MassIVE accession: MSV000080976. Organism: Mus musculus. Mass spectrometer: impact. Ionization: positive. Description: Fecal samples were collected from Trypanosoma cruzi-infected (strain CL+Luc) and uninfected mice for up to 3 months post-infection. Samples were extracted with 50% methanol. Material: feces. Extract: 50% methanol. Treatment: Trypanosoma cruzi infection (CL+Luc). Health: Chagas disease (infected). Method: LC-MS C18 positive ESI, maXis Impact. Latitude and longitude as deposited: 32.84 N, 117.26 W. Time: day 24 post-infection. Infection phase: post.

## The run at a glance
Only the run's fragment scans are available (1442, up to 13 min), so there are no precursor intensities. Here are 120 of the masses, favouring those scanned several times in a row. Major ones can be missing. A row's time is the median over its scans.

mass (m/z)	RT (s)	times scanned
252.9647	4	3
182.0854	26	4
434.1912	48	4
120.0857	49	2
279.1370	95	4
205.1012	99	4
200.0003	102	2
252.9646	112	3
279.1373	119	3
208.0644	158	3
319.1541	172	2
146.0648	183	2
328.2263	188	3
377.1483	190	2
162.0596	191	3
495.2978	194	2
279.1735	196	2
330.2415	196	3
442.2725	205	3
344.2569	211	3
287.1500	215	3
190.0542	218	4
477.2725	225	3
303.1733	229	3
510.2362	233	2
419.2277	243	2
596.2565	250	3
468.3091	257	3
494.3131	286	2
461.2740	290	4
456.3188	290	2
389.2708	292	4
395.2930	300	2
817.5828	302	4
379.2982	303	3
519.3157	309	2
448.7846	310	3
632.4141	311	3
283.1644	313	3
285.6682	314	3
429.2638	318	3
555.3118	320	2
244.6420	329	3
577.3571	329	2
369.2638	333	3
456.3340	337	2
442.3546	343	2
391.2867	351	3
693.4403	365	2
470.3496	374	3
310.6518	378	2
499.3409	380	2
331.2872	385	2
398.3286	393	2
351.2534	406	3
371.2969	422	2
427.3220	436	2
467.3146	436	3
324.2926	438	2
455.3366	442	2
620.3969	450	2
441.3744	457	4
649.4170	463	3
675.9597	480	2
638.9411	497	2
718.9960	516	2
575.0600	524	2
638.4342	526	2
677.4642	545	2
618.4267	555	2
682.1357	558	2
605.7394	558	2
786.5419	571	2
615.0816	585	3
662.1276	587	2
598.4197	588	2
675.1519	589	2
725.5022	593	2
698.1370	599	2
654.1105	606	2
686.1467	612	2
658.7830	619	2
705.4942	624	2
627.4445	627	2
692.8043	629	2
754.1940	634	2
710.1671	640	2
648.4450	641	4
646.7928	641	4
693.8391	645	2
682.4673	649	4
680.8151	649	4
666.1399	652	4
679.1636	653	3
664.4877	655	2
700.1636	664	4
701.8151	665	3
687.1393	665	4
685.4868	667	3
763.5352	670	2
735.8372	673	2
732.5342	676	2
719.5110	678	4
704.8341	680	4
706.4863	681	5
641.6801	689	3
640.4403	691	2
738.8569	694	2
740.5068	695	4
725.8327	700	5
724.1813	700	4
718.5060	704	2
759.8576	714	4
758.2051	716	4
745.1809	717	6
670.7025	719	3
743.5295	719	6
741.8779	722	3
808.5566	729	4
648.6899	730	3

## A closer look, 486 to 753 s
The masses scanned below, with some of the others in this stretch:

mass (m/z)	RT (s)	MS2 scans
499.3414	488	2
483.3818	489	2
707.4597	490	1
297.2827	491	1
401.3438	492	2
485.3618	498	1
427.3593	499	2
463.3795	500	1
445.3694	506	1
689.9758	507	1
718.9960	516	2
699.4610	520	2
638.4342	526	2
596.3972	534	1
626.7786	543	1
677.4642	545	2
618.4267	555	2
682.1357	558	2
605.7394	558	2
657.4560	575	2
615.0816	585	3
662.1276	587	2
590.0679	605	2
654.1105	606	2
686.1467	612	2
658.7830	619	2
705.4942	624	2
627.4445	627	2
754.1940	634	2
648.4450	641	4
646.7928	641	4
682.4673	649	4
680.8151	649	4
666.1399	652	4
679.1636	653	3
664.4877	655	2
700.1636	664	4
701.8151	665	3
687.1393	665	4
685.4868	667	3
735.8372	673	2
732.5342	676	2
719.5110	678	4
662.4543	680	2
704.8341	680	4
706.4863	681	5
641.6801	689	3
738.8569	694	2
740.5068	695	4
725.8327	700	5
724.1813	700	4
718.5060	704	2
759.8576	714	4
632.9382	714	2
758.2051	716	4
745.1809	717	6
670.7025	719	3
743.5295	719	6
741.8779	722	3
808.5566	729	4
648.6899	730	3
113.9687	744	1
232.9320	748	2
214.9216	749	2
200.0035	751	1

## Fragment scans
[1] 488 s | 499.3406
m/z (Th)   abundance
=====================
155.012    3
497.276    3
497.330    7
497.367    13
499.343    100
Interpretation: Best ion formula, uncertain: C29H48NaO5+. This scan alone may not settle the call.

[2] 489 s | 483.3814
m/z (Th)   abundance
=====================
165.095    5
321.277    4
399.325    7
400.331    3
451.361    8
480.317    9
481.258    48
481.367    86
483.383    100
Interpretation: Best ion formula, uncertain: C30H52NaO3+. This scan alone may not settle the call.

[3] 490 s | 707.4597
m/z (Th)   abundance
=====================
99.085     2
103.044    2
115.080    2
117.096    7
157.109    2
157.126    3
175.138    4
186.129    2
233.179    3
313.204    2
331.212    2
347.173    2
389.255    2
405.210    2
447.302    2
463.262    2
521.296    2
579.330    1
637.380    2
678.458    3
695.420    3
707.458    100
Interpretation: Best ion formula, uncertain: C34H68NaO13+. This scan alone may not settle the call.

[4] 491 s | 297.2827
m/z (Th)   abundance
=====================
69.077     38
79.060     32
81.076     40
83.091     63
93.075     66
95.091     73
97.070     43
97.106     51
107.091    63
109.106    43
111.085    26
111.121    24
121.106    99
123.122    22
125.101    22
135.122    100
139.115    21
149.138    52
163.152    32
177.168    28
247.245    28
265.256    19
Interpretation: Best ion formula, uncertain: C19H37O2+. This scan alone may not settle the call. Much of the strong signal is not assigned to this ion.

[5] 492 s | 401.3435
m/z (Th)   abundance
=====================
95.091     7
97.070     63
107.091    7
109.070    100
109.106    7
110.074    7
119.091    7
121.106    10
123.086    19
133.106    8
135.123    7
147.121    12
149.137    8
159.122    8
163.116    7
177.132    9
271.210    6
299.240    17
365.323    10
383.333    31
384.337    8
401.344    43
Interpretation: Likely formula C27H44O2 ([M+H]+, ion C27H45O2+). Much of the strong signal is not assigned to this ion.

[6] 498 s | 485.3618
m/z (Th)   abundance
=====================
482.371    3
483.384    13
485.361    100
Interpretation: The ion is C29H50NaO4+. This ion alone may not settle the call.

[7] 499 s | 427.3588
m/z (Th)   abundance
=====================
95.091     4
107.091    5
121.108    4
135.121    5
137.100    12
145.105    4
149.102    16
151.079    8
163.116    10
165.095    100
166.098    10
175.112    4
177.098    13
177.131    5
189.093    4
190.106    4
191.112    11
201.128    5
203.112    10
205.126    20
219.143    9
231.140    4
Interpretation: The ion is C29H47O2+. This scan alone may not settle the call. Much of the strong signal is not assigned to this ion.

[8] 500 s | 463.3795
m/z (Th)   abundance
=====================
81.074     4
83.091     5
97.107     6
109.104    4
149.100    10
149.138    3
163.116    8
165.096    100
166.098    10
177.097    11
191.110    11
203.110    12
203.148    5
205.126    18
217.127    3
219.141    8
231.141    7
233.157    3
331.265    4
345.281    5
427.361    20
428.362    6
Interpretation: Best ion formula, uncertain: C29H51O4+. This ion alone may not settle the call. Much of the strong signal is not assigned to this ion.

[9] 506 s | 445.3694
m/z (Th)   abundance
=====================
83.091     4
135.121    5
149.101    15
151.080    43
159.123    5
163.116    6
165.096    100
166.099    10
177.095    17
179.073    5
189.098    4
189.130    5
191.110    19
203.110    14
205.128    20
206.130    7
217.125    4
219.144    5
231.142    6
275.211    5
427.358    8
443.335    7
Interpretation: Best ion formula, uncertain: C29H49O3+. This scan alone may not settle the call. Much of the strong signal is not assigned to this ion.

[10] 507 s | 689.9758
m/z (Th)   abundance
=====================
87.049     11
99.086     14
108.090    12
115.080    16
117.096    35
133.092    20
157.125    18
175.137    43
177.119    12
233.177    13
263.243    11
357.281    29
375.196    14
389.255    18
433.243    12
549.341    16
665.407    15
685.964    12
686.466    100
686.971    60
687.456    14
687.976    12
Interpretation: Fragments with one fitting formula: 157.125 C9H17O2+. No formula scored well. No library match.

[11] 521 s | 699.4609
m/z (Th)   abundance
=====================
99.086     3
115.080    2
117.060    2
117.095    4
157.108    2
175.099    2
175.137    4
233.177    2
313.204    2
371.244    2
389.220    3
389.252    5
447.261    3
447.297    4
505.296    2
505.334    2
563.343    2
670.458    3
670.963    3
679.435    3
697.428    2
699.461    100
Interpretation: No formula scored well. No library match.

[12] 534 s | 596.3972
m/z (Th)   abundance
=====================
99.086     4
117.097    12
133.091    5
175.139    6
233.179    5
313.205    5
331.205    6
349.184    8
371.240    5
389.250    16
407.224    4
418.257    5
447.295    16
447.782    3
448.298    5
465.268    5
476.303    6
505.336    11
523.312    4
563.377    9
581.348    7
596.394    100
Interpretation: Losses from the precursor: C3H9NO2 to 505.336. No formula scored well. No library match.

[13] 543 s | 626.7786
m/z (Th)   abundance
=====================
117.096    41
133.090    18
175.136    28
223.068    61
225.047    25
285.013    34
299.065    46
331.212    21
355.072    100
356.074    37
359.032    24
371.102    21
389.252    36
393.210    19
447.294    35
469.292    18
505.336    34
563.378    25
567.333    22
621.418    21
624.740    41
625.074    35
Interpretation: Likely siloxane background ion. Confidence 0.95.

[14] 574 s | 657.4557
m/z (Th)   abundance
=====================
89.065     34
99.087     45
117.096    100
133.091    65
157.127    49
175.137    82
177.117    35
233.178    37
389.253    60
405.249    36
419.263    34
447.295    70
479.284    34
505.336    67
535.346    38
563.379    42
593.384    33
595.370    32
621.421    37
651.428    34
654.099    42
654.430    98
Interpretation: Best ion formula, uncertain: C34H66NaO10+. This spectrum alone may not be enough to confirm it.

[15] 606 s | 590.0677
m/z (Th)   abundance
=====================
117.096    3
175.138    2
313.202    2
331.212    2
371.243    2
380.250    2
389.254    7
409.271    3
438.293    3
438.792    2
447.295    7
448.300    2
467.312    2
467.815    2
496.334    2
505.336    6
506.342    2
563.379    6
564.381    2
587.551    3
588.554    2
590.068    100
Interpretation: Likely inorganic or metal-containing ion. This scan alone may not settle the call. Confidence 0.78.

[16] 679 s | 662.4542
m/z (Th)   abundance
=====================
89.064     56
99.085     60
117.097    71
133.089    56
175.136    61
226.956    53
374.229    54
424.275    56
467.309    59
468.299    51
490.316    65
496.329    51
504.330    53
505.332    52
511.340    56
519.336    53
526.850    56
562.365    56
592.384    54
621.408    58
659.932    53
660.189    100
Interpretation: Best ion formula, uncertain: C34H64NO11+. This spectrum alone may not be enough to confirm it. Confidence 0.55.
Peak assignments: 592.384 C33H54NO8+ | 562.365 C28H52NO10+

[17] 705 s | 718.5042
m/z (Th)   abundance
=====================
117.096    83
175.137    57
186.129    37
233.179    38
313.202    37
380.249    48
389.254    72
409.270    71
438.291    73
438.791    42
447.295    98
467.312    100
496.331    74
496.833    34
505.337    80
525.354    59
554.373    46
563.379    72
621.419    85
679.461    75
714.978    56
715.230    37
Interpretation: Formula candidates: C38H73NO9P+, score 0.24. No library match.

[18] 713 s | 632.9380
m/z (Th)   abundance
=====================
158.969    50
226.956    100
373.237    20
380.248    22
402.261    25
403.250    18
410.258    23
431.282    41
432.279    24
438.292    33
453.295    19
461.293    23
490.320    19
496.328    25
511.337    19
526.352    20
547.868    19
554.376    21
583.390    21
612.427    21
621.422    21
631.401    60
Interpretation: Likely inorganic or metal-containing ion. This scan alone may not settle the call. Confidence 0.77.

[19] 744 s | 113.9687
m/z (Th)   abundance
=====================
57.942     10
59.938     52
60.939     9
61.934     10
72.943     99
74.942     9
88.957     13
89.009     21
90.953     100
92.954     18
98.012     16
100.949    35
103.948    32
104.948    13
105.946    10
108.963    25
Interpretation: Likely inorganic or metal-containing ion. Confidence 0.80.

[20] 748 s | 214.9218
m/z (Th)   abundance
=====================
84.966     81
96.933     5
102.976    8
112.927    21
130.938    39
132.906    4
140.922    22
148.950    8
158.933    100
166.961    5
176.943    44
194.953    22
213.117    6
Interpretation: Likely inorganic or metal-containing ion. Confidence 0.80.

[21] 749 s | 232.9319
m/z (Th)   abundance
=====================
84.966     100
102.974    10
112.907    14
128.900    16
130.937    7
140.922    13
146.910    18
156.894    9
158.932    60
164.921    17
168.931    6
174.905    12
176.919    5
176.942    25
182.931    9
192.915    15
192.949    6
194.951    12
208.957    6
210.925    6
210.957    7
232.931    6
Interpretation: Likely inorganic or metal-containing ion. Confidence 0.80.

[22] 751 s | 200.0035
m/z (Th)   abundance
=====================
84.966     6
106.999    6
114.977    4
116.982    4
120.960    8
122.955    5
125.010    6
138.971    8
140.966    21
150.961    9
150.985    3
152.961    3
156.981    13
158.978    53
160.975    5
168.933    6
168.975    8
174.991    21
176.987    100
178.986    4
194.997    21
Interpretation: Likely inorganic or metal-containing ion. Confidence 0.80.

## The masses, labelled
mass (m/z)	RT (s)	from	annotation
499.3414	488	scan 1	tentatively C29H48NaO5+
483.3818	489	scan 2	tentatively C30H52NaO3+
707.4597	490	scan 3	tentatively C34H68NaO13+, in a PEG-type series, so probably a contaminant
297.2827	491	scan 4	tentatively C19H37O2+ (the spectrum may be mixed)
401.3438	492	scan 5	probably C27H44O2 [M+H]+ (the spectrum may be mixed)
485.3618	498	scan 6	probably C29H50NaO4+
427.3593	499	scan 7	probably C29H47O2+ (the spectrum may be mixed)
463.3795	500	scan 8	tentatively C29H51O4+ (the spectrum may be mixed)
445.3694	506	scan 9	tentatively C29H49O3+ (the spectrum may be mixed)
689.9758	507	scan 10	not assigned
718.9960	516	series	likely an ethoxylated polymer, one of a series 44.026 Da apart in neutral mass
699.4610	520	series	likely an ethoxylated polymer, one of a series 44.026 Da apart in neutral mass
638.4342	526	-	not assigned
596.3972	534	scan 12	not assigned
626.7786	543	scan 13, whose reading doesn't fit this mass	not assigned
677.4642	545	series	likely an ethoxylated polymer, one of a series 44.026 Da apart in neutral mass
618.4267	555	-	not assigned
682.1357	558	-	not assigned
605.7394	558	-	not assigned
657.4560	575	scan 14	tentatively C34H66NaO10+, in a PEG-type series, so probably a contaminant
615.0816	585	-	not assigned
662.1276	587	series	likely an ethoxylated polymer, one of a series 44.026 Da apart in neutral mass
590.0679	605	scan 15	probably an inorganic or metal-containing ion
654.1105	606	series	likely an ethoxylated polymer, one of a series 44.026 Da apart in neutral mass
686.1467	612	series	likely an ethoxylated polymer, one of a series 44.026 Da apart in neutral mass
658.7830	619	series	likely an ethoxylated polymer, one of a series 44.026 Da apart in neutral mass
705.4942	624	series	likely an ethoxylated polymer, one of a series 44.026 Da apart in neutral mass
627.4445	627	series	likely an ethoxylated polymer, one of a series 44.026 Da apart in neutral mass
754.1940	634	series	likely an ethoxylated polymer, one of a series 44.026 Da apart in neutral mass
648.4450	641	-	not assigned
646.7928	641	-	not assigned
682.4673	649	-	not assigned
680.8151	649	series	likely an ethoxylated polymer, one of a series 44.026 Da apart in neutral mass
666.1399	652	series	likely an ethoxylated polymer, one of a series 44.026 Da apart in neutral mass
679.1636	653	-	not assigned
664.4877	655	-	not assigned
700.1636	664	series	likely an ethoxylated polymer, one of a series 44.026 Da apart in neutral mass
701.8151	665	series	likely an ethoxylated polymer, one of a series 44.026 Da apart in neutral mass
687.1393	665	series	likely an ethoxylated polymer, one of a series 44.026 Da apart in neutral mass
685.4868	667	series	likely an ethoxylated polymer, one of a series 44.026 Da apart in neutral mass
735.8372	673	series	likely an ethoxylated polymer, one of a series 44.026 Da apart in neutral mass
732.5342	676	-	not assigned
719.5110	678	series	likely an ethoxylated polymer, one of a series 44.026 Da apart in neutral mass
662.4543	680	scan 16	tentatively C34H64NO11+
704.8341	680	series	likely an ethoxylated polymer, one of a series 44.026 Da apart in neutral mass
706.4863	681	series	likely an ethoxylated polymer, one of a series 44.026 Da apart in neutral mass
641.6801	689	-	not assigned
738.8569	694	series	likely an ethoxylated polymer, one of a series 44.026 Da apart in neutral mass
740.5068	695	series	likely an ethoxylated polymer, one of a series 44.026 Da apart in neutral mass
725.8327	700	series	likely an ethoxylated polymer, one of a series 44.026 Da apart in neutral mass
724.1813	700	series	likely an ethoxylated polymer, one of a series 44.026 Da apart in neutral mass
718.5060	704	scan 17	not assigned
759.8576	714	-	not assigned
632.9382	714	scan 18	probably an inorganic or metal-containing ion
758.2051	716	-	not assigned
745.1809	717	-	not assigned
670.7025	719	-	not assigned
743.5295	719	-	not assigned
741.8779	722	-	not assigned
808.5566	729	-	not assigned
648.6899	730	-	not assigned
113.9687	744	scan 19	probably an inorganic or metal-containing ion
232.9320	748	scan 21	probably an inorganic or metal-containing ion
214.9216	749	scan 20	probably an inorganic or metal-containing ion
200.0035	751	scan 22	probably an inorganic or metal-containing ion